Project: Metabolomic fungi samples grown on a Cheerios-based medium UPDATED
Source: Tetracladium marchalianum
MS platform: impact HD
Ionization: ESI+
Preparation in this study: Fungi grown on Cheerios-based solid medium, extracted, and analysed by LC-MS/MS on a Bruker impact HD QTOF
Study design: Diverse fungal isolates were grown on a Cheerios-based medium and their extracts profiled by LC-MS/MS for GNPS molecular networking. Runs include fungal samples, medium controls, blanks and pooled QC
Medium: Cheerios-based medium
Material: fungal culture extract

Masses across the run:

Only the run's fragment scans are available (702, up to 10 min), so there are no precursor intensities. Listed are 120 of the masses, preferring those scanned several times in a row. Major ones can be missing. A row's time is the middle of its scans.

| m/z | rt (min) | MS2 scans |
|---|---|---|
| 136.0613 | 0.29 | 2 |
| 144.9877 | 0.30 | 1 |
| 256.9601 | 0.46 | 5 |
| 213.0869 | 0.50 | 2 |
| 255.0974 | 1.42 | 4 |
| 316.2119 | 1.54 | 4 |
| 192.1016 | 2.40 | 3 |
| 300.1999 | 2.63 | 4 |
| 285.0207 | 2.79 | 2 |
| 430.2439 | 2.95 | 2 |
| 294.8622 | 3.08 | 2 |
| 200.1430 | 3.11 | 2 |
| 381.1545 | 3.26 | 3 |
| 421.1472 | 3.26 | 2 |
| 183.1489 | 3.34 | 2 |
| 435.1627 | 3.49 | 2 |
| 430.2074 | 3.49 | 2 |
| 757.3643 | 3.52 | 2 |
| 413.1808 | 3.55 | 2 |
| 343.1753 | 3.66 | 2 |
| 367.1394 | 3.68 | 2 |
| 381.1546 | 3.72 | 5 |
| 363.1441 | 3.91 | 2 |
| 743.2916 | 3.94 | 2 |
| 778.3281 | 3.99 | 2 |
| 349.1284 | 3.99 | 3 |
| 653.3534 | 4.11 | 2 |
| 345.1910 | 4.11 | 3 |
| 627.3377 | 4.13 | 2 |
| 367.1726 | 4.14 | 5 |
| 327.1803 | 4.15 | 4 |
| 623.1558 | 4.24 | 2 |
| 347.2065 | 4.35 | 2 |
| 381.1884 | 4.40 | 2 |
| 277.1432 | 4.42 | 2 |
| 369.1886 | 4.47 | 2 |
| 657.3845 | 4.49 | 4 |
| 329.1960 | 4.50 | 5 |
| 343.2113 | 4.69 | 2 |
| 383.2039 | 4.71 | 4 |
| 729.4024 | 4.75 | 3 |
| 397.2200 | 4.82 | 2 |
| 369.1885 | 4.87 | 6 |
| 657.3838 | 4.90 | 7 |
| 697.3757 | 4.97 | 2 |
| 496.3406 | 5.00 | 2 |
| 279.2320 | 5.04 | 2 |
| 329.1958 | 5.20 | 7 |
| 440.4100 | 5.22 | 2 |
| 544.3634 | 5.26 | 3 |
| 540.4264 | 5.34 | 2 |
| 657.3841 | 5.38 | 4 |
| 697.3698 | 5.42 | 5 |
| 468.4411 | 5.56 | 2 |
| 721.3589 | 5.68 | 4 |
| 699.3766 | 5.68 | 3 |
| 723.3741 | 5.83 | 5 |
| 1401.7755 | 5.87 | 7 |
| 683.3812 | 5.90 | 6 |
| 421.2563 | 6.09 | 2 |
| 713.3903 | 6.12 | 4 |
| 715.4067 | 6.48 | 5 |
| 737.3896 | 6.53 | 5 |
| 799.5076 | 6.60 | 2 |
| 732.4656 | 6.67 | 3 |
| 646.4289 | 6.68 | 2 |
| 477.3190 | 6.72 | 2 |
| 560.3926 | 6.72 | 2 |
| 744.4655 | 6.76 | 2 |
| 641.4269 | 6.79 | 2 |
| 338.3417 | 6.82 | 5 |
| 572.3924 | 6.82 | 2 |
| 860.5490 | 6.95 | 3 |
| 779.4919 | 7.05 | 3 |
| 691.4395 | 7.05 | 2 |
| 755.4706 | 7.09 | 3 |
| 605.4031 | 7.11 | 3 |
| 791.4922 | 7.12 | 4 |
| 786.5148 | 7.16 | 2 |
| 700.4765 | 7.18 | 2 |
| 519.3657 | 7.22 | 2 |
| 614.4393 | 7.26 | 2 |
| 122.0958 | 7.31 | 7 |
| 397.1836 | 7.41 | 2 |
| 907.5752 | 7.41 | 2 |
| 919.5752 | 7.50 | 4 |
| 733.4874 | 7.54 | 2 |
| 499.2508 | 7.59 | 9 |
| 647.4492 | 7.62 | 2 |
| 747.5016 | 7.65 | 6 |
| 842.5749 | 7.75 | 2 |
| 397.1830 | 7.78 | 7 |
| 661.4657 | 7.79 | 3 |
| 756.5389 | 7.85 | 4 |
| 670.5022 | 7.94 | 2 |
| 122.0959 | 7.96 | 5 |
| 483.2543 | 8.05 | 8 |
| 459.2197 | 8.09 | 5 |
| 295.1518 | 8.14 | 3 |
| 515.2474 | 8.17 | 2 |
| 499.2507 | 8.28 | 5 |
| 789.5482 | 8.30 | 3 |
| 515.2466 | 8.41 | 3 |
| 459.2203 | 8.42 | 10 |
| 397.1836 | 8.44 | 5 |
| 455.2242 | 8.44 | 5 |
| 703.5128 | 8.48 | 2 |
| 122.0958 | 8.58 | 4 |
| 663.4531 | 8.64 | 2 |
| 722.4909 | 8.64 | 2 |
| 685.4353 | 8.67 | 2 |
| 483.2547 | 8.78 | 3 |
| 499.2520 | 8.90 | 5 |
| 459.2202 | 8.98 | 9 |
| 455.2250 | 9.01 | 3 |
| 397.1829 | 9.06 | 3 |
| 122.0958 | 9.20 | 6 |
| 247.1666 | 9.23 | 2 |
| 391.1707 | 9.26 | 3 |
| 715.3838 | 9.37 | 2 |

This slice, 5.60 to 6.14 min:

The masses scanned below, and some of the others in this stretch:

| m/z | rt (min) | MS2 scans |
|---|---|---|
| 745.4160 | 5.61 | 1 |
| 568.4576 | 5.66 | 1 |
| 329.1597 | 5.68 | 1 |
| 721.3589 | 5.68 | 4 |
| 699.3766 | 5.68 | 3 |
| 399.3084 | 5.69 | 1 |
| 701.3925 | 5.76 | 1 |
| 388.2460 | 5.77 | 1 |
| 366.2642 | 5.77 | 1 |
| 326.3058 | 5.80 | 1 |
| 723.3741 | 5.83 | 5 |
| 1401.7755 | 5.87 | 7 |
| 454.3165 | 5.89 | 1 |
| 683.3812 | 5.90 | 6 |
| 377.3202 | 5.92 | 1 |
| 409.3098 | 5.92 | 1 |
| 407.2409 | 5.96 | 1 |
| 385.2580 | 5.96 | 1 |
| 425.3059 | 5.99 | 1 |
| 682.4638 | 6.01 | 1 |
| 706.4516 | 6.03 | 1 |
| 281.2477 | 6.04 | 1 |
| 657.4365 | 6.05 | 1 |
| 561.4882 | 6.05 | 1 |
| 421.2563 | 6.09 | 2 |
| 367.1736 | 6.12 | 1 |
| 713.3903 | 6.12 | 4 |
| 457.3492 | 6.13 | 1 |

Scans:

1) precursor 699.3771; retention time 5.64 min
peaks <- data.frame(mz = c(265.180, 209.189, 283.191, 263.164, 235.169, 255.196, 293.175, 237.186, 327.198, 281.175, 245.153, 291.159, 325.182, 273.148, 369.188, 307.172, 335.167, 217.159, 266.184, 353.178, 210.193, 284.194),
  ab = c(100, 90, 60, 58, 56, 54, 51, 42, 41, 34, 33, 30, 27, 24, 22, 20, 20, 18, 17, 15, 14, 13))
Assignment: Tentative formulas, best first: C36H59O11S+, score 0.09.

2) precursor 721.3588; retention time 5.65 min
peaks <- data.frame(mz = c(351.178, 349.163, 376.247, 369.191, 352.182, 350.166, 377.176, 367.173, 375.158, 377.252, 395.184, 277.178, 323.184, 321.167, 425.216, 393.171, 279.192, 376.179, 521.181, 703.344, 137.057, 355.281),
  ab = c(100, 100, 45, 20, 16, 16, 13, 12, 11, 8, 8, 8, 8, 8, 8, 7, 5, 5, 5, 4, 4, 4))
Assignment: Tentative formulas, best first: C42H49N4O7+, score 0.09.

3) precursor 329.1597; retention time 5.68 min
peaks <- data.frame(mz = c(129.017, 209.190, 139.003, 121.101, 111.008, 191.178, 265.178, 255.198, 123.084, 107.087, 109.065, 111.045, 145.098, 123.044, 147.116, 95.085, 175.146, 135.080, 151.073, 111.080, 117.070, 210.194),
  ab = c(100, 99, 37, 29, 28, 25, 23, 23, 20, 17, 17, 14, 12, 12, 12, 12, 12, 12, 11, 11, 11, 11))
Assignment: Best ion formula, uncertain: C16H25O7+.
Peak formulas, by exact mass: 95.085 = C7H11+; 109.065 = C7H9O+; 111.008 = C5H3O3+; 111.080 = C7H11O+; 117.070 = C9H9+; 121.101 = C9H13+; 129.017 = C5H5O4+; 135.080 = C9H11O+; 147.116 = C11H15+

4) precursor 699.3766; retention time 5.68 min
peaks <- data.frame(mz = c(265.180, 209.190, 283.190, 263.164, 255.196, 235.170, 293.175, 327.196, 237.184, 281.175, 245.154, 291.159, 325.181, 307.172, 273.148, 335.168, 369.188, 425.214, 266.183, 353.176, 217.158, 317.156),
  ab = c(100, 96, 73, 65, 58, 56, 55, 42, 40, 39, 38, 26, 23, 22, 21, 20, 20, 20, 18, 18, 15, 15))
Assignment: Tentative formulas, best first: C36H59O11S+, score 0.08.

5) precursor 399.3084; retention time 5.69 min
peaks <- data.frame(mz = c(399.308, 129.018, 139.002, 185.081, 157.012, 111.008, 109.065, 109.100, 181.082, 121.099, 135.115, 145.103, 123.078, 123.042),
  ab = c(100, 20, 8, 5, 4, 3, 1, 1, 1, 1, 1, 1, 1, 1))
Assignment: Small ions: 111.008 C5H3O3+. Tentative formulas, best first: C21H44NaO5+, score 0.14.

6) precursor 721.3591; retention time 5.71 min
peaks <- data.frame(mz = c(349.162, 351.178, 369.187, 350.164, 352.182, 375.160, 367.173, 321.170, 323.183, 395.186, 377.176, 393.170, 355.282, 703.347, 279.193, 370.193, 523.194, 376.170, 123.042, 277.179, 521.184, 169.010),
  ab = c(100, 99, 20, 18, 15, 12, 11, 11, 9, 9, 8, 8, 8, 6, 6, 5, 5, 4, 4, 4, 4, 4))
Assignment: Tentative formulas, best first: C42H49N4O7+, score 0.12.

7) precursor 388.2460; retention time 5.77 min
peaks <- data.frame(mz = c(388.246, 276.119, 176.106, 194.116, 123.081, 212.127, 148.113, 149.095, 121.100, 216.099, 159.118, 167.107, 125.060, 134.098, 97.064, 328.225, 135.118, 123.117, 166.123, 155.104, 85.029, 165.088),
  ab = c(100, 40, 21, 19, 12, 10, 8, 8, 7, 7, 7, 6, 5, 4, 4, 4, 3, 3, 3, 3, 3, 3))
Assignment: Composition C21H35NNaO4+; not identified further. This ion alone may not settle the call.
Peak formulas, by exact mass: 85.029 = C4H5O2+; 97.064 = C6H9O+; 123.081 = C8H11O+; 123.117 = C9H15+; 125.060 = C7H9O2+; 149.095 = C10H13O+; 155.104 = C7H16NaO2+; 165.088 = C8H14NaO2+; 166.123 = C10H16NO+; 176.106 = C11H14NO+; 194.116 = C11H16NO2+; 212.127 = C11H18NO3+; 216.099 = C11H15NNaO2+; 276.119 = C13H19NNaO4+; 328.225 = C19H31NNaO2+ loss of C2H4O2; 388.246 = C21H35NNaO4+ (precursor)

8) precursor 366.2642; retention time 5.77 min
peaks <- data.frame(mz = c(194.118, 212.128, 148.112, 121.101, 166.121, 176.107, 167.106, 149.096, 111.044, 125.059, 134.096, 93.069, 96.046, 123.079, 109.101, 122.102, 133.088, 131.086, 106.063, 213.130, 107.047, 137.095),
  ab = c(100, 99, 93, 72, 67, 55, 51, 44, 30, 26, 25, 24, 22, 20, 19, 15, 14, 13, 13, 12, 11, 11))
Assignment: Composition C21H36NO4+; not identified further.
Peak formulas, by exact mass: 93.069 = C7H9+; 109.101 = C8H13+; 111.044 = C6H7O2+; 121.101 = C9H13+; 125.059 = C7H9O2+; 131.086 = C10H11+; 134.096 = C9H12N+; 137.095 = C9H13O+; 148.112 = C10H14N+; 149.096 = C10H13O+; 167.106 = C10H15O2+; 176.107 = C11H14NO+; 212.128 = C11H18NO3+

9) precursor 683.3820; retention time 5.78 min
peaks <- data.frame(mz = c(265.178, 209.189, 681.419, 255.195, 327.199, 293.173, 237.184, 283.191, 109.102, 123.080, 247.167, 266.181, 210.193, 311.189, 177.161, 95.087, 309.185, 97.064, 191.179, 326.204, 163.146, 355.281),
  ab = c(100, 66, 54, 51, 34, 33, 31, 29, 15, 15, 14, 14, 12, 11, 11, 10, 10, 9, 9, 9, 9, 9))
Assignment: Unknown.

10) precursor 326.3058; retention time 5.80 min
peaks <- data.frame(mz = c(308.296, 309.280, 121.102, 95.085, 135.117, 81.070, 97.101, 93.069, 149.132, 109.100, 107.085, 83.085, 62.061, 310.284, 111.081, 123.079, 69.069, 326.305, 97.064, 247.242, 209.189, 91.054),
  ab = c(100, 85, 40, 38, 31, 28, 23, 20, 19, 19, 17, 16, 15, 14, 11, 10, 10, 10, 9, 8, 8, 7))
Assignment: Composition C20H40NO2+; not identified further.
Peak formulas, by exact mass: 62.061 = C2H8NO+; 69.069 = C5H9+; 81.070 = C6H9+; 83.085 = C6H11+; 91.054 = C7H7+; 93.069 = C7H9+; 95.085 = C7H11+; 97.101 = C7H13+; 107.085 = C8H11+; 109.100 = C8H13+; 111.081 = C7H11O+; 121.102 = C9H13+; 135.117 = C10H15+; 149.132 = C11H17+; 209.189 = C14H25O+; 247.242 = C18H31+; 326.305 = C20H40NO2+ (precursor)

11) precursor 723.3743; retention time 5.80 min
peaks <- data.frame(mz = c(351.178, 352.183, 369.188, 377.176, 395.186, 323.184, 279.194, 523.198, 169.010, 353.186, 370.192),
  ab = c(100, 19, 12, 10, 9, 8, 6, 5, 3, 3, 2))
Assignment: Tentative formulas, best first: C42H51N4O7+, score 0.10.

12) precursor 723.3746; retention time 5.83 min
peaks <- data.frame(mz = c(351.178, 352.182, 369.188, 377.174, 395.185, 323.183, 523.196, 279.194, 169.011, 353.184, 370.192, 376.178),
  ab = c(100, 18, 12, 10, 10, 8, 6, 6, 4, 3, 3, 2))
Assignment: Tentative formulas, best first: C42H51N4O7+, score 0.11.

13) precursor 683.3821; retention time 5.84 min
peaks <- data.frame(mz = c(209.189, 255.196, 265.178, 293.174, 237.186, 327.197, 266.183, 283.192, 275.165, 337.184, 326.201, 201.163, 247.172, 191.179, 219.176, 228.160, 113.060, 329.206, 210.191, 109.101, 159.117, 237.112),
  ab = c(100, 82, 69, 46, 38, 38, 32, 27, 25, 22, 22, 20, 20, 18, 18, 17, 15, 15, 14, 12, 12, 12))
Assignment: Small ions: 159.117 C12H15+, 113.060 C6H9O2+, 109.101 C8H13+.

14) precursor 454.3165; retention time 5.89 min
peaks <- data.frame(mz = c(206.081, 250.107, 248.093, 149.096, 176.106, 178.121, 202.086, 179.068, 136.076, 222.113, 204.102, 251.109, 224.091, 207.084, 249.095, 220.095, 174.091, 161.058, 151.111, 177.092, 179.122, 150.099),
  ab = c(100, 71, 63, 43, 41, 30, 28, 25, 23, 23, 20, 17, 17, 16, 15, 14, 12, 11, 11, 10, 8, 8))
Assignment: Best ion formula, uncertain: C25H44NO6+. This ion alone may not settle the call.
Peak formulas, by exact mass: 136.076 = C8H10NO+; 149.096 = C10H13O+; 151.111 = C10H15O+; 161.058 = C10H9O2+; 174.091 = C11H12NO+; 176.106 = C11H14NO+; 178.121 = C11H16NO+; 202.086 = C12H12NO2+; 204.102 = C12H14NO2+; 206.081 = C11H12NO3+; 222.113 = C12H16NO3+; 224.091 = C11H14NO4+

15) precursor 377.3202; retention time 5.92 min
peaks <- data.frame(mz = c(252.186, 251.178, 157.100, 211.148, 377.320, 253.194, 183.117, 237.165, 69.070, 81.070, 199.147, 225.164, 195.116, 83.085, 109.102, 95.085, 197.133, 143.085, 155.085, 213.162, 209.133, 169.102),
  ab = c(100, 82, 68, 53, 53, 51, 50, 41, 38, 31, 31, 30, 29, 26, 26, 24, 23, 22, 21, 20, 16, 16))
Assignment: Best ion formula, uncertain: C28H41+.
Ranked candidates: CC(C)C(C)C=CC(C)C1CC=C2C3=C(CCC21C)C1(C)CCC(O)CC1=CC3 as [M+H-H2O]+ 0.08; CC(C)C(C)C=CC(C)C1CCC2C3=CC=C4C=CCCC4(C)C3=CCC21C as [M+H]+ 0.07; other 0.85
Peak formulas, by exact mass: 69.070 = C5H9+; 81.070 = C6H9+; 83.085 = C6H11+; 95.085 = C7H11+; 109.102 = C8H13+; 143.085 = C11H11+; 155.085 = C12H11+; 183.117 = C14H15+; 195.116 = C15H15+; 199.147 = C15H19+; 211.148 = C16H19+; 213.162 = C16H21+; 225.164 = C17H21+; 237.165 = C18H21+; 251.178 = C19H23+; 252.186 = C19H24+•; 253.194 = C19H25+; 377.320 = C28H41+ (precursor)

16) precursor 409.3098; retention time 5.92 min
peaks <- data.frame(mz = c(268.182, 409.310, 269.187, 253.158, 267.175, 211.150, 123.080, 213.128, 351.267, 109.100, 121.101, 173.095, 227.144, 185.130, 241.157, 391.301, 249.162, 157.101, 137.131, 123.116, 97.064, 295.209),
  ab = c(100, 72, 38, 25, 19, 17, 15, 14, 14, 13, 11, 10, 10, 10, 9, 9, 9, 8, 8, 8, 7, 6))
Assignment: [M+H]+ of C28H40O2; best candidate, uncertain: 25-hydroxyergosta-4,6,8(14),22-tetraen-3-one, CC(C=CC(C)C(C)(C)O)C1CCC2=C3C=CC4=CC(=O)CCC4(C)C3CCC21C.
Ranked candidates for C28H40O2 [M+H]+: 25-hydroxyergosta-4,6,8(14),22-tetraen-3-one, CC(C=CC(C)C(C)(C)O)C1CCC2=C3C=CC4=CC(=O)CCC4(C)C3CCC21C 0.55; other 0.45
Peak formulas, by exact mass: 97.064 = C6H9O+; 121.101 = C9H13+; 123.080 = C8H11O+; 123.116 = C9H15+; 157.101 = C12H13+; 241.157 = C17H21O+; 249.162 = C19H21+; 253.158 = C18H21O+; 268.182 = C19H24O+•; 351.267 = C25H35O+ loss of C3H6O; 391.301 = C28H39O+ loss of H2O; 409.310 = C28H41O2+ (precursor)

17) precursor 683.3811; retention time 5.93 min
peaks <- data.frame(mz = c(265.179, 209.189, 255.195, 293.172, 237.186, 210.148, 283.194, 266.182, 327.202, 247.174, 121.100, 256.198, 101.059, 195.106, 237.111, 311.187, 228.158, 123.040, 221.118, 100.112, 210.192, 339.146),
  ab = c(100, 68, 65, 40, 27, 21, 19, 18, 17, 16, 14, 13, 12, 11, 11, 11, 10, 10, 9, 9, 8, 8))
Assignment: Small ions: 121.100 C9H13+, 100.112 C6H14N+.

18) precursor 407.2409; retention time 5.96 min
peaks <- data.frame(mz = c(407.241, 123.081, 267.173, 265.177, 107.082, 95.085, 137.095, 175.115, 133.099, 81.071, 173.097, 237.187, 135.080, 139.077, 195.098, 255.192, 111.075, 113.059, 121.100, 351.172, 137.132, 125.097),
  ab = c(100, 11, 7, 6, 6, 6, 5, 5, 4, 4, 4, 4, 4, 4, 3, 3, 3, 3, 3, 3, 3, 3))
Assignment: Best ion formula, uncertain: C21H36NaO6+.
Peak formulas, by exact mass: 95.085 = C7H11+; 113.059 = C6H9O2+; 121.100 = C9H13+; 123.081 = C8H11O+; 135.080 = C9H11O+; 137.095 = C9H13O+; 137.132 = C10H17+; 255.192 = C13H28NaO3+; 265.177 = C14H26NaO3+; 267.173 = C19H23O+; 407.241 = C21H36NaO6+ (precursor)

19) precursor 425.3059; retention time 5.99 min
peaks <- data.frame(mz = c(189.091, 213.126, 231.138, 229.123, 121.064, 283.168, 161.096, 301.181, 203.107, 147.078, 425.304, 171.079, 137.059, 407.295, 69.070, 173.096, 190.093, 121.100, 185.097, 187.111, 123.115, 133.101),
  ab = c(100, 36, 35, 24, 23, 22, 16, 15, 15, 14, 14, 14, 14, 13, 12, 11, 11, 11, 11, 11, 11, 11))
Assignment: Best ion formula, uncertain: C28H41O3+.
Peak formulas, by exact mass: 69.070 = C5H9+; 121.064 = C8H9O+; 121.100 = C9H13+; 133.101 = C10H13+; 161.096 = C11H13O+; 171.079 = C12H11O+; 173.096 = C12H13O+; 185.097 = C13H13O+; 187.111 = C13H15O+; 189.091 = C12H13O2+; 203.107 = C13H15O2+; 213.126 = C15H17O+; 231.138 = C15H19O2+; 283.168 = C19H23O2+; 407.295 = C28H39O2+ loss of H2O; 425.304 = C28H41O3+ (precursor)

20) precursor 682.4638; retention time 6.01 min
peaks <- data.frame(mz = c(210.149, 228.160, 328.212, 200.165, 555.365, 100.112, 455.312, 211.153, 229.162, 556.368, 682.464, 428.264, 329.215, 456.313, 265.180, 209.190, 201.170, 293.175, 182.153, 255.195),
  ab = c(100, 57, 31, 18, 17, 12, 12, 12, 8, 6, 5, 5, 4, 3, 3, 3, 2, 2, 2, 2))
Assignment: [M+H]+, C36H63N3O9, CCC(C)C1C(=O)OC(C(C)C)C(=O)N(C)C(C(C)CC)C(=O)OC(C(C)C)C(=O)N(C)C(C(C)CC)C(=O)OC(C(C)C)C(=O)N1C, Enniatin A [level 2] A positional isomer or stereoisomer could give the same spectrum.
Peak formulas, by exact mass: 100.112 = C6H14N+; 182.153 = C11H20NO+; 200.165 = C11H22NO2+; 210.149 = C12H20NO2+; 228.160 = C12H22NO3+; 328.212 = C17H30NO5+; 428.264 = C22H38NO7+; 455.312 = C24H43N2O6+; 682.464 = C36H64N3O9+ (precursor)

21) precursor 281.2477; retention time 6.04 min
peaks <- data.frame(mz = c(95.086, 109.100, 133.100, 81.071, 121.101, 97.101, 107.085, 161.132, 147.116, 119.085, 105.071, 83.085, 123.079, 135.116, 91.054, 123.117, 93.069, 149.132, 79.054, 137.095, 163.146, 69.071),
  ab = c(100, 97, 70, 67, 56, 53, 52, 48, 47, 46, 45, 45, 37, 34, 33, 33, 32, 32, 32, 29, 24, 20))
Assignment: Composition C18H33O2+; not identified further. Class: Fatty Acyls.
Peak formulas, by exact mass: 79.054 = C6H7+; 81.071 = C6H9+; 83.085 = C6H11+; 91.054 = C7H7+; 93.069 = C7H9+; 95.086 = C7H11+; 97.101 = C7H13+; 107.085 = C8H11+; 109.100 = C8H13+; 119.085 = C9H11+; 121.101 = C9H13+; 123.079 = C8H11O+; 123.117 = C9H15+; 133.100 = C10H13+; 135.116 = C10H15+; 137.095 = C9H13O+; 147.116 = C11H15+; 149.132 = C11H17+

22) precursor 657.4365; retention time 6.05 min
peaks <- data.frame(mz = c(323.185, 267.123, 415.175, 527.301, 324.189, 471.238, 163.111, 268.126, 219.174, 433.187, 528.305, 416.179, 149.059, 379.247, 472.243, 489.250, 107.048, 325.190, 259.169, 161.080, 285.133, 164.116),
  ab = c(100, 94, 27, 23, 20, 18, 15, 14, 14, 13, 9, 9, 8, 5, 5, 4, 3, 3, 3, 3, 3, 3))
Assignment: [M+H]+ of C39H60O8; best candidate, uncertain: CC(C)(C)c1cc(CCC(=O)OCC(CO)(CO)COC(=O)CCc2cc(C(C)(C)C)c(O)c(C(C)(C)C)c2)cc(C(C)(C)C)c1O.
Ranked candidates for C39H60O8 [M+H]+: CC(C)(C)c1cc(CCC(=O)OCC(CO)(CO)COC(=O)CCc2cc(C(C)(C)C)c(O)c(C(C)(C)C)c2)cc(C(C)(C)C)c1O 0.65; CC(C)(C)c1cc(CCC(=O)OCC(C)(COC(=O)CCc2cc(C(C)(C)C)c(O)c(C(C)(C)C)c2)C(O)O)cc(C(C)(C)C)c1O 0.07; other 0.28
Peak formulas, by exact mass: 149.059 = C9H9O2+; 163.111 = C11H15O+; 219.174 = C15H23O+; 267.123 = C14H19O5+; 323.185 = C18H27O5+; 379.247 = C22H35O5+; 415.175 = C23H27O7+; 433.187 = C23H29O8+; 471.238 = C27H35O7+; 527.301 = C31H43O7+

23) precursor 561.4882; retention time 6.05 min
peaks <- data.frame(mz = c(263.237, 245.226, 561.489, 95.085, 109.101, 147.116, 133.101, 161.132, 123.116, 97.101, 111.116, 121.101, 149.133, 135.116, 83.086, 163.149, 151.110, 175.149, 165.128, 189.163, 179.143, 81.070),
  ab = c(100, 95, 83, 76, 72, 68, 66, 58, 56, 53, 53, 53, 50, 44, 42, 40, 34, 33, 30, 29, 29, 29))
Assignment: Composition C36H65O4+; not identified further. Class: Fatty Acyls.
Peak formulas, by exact mass: 81.070 = C6H9+; 83.086 = C6H11+; 95.085 = C7H11+; 97.101 = C7H13+; 109.101 = C8H13+; 111.116 = C8H15+; 121.101 = C9H13+; 123.116 = C9H15+; 133.101 = C10H13+; 135.116 = C10H15+; 147.116 = C11H15+; 149.133 = C11H17+; 161.132 = C12H17+; 165.128 = C11H17O+; 175.149 = C13H19+; 179.143 = C12H19O+; 189.163 = C14H21+; 245.226 = C18H29+; 263.237 = C18H31O+; 561.489 = C36H65O4+ (precursor)

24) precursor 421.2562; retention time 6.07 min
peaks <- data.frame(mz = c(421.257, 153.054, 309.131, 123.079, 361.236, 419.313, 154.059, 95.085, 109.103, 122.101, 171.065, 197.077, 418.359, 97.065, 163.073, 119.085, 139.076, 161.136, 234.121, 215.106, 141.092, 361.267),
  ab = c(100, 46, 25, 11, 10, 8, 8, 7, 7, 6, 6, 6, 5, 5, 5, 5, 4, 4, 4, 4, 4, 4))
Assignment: Best ion formula, uncertain: C22H38NaO6+.
Peak formulas, by exact mass: 95.085 = C7H11+; 97.065 = C6H9O+; 119.085 = C9H11+; 123.079 = C8H11O+; 141.092 = C8H13O2+; 153.054 = C8H9O3+; 163.073 = C8H12NaO2+; 171.065 = C8H11O4+; 215.106 = C14H15O2+; 309.131 = C14H22NaO6+; 361.236 = C22H33O4+; 421.257 = C22H38NaO6+ (precursor)

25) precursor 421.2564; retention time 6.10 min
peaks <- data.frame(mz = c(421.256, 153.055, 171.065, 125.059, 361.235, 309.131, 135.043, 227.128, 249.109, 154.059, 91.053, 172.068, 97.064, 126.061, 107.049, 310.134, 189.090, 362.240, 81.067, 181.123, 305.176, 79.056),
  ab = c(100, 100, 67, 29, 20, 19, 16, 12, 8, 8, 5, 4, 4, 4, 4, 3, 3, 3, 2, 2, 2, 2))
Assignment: Best ion formula, uncertain: C22H38NaO6+.
Peak formulas, by exact mass: 91.053 = C7H7+; 125.059 = C7H9O2+; 135.043 = C8H7O2+; 153.055 = C8H9O3+; 171.065 = C8H11O4+; 227.128 = C12H19O4+; 249.109 = C12H18NaO4+; 309.131 = C14H22NaO6+; 361.235 = C20H34NaO4+ loss of C2H4O2; 421.256 = C22H38NaO6+ (precursor)

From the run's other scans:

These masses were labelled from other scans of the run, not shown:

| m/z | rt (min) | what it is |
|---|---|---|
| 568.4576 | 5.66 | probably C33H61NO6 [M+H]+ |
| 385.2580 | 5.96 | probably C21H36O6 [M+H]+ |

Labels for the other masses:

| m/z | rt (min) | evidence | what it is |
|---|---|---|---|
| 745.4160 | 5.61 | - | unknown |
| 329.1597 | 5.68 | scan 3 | tentatively C16H25O7+ |
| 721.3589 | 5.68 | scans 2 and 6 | unknown |
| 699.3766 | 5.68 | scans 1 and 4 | unknown |
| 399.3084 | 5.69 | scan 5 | unknown |
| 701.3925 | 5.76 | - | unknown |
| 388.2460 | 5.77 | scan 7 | probably C21H35NNaO4+ |
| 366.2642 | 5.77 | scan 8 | C21H36NO4+ |
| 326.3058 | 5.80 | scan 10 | C20H40NO2+ |
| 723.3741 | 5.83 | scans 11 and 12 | unknown |
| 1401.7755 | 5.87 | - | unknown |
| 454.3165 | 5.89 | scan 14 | tentatively C25H44NO6+ |
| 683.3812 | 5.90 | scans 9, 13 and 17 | unknown |
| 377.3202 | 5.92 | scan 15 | tentatively C28H41+ |
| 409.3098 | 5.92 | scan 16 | tentatively 25-hydroxyergosta-4,6,8(14),22-tetraen-3-one, C28H40O2 [M+H]+ |
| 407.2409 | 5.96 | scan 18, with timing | probably [M+Na]+ of the molecule that gives 385.2580 (C21H36O6) |
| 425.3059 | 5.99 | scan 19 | tentatively C28H41O3+ |
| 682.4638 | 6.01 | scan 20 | putatively Enniatin A or an isomer, C36H63N3O9 [M+H]+ |
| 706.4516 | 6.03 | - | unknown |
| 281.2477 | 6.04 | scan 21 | C18H33O2+ |
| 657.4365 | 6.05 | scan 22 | tentatively CC(C)(C)c1cc(CCC(=O)OCC(CO)(CO)COC(=O)CCc2cc(C(C)(C)C)c(O)c(C(C)(C)C)c2)cc(C(C)(C)C)c1O, C39H60O8 [M+H]+, usually a lab contaminant |
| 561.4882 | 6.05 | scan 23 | C36H65O4+ |
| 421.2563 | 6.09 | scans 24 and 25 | tentatively C22H38NaO6+ |
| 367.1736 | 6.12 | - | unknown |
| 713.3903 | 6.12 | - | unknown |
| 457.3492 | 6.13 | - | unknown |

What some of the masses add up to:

- At 5.96 min, 2 masses probably come from one molecule, C21H36O6: 385.2580 [M+H]+ and 407.2409 [M+Na]+.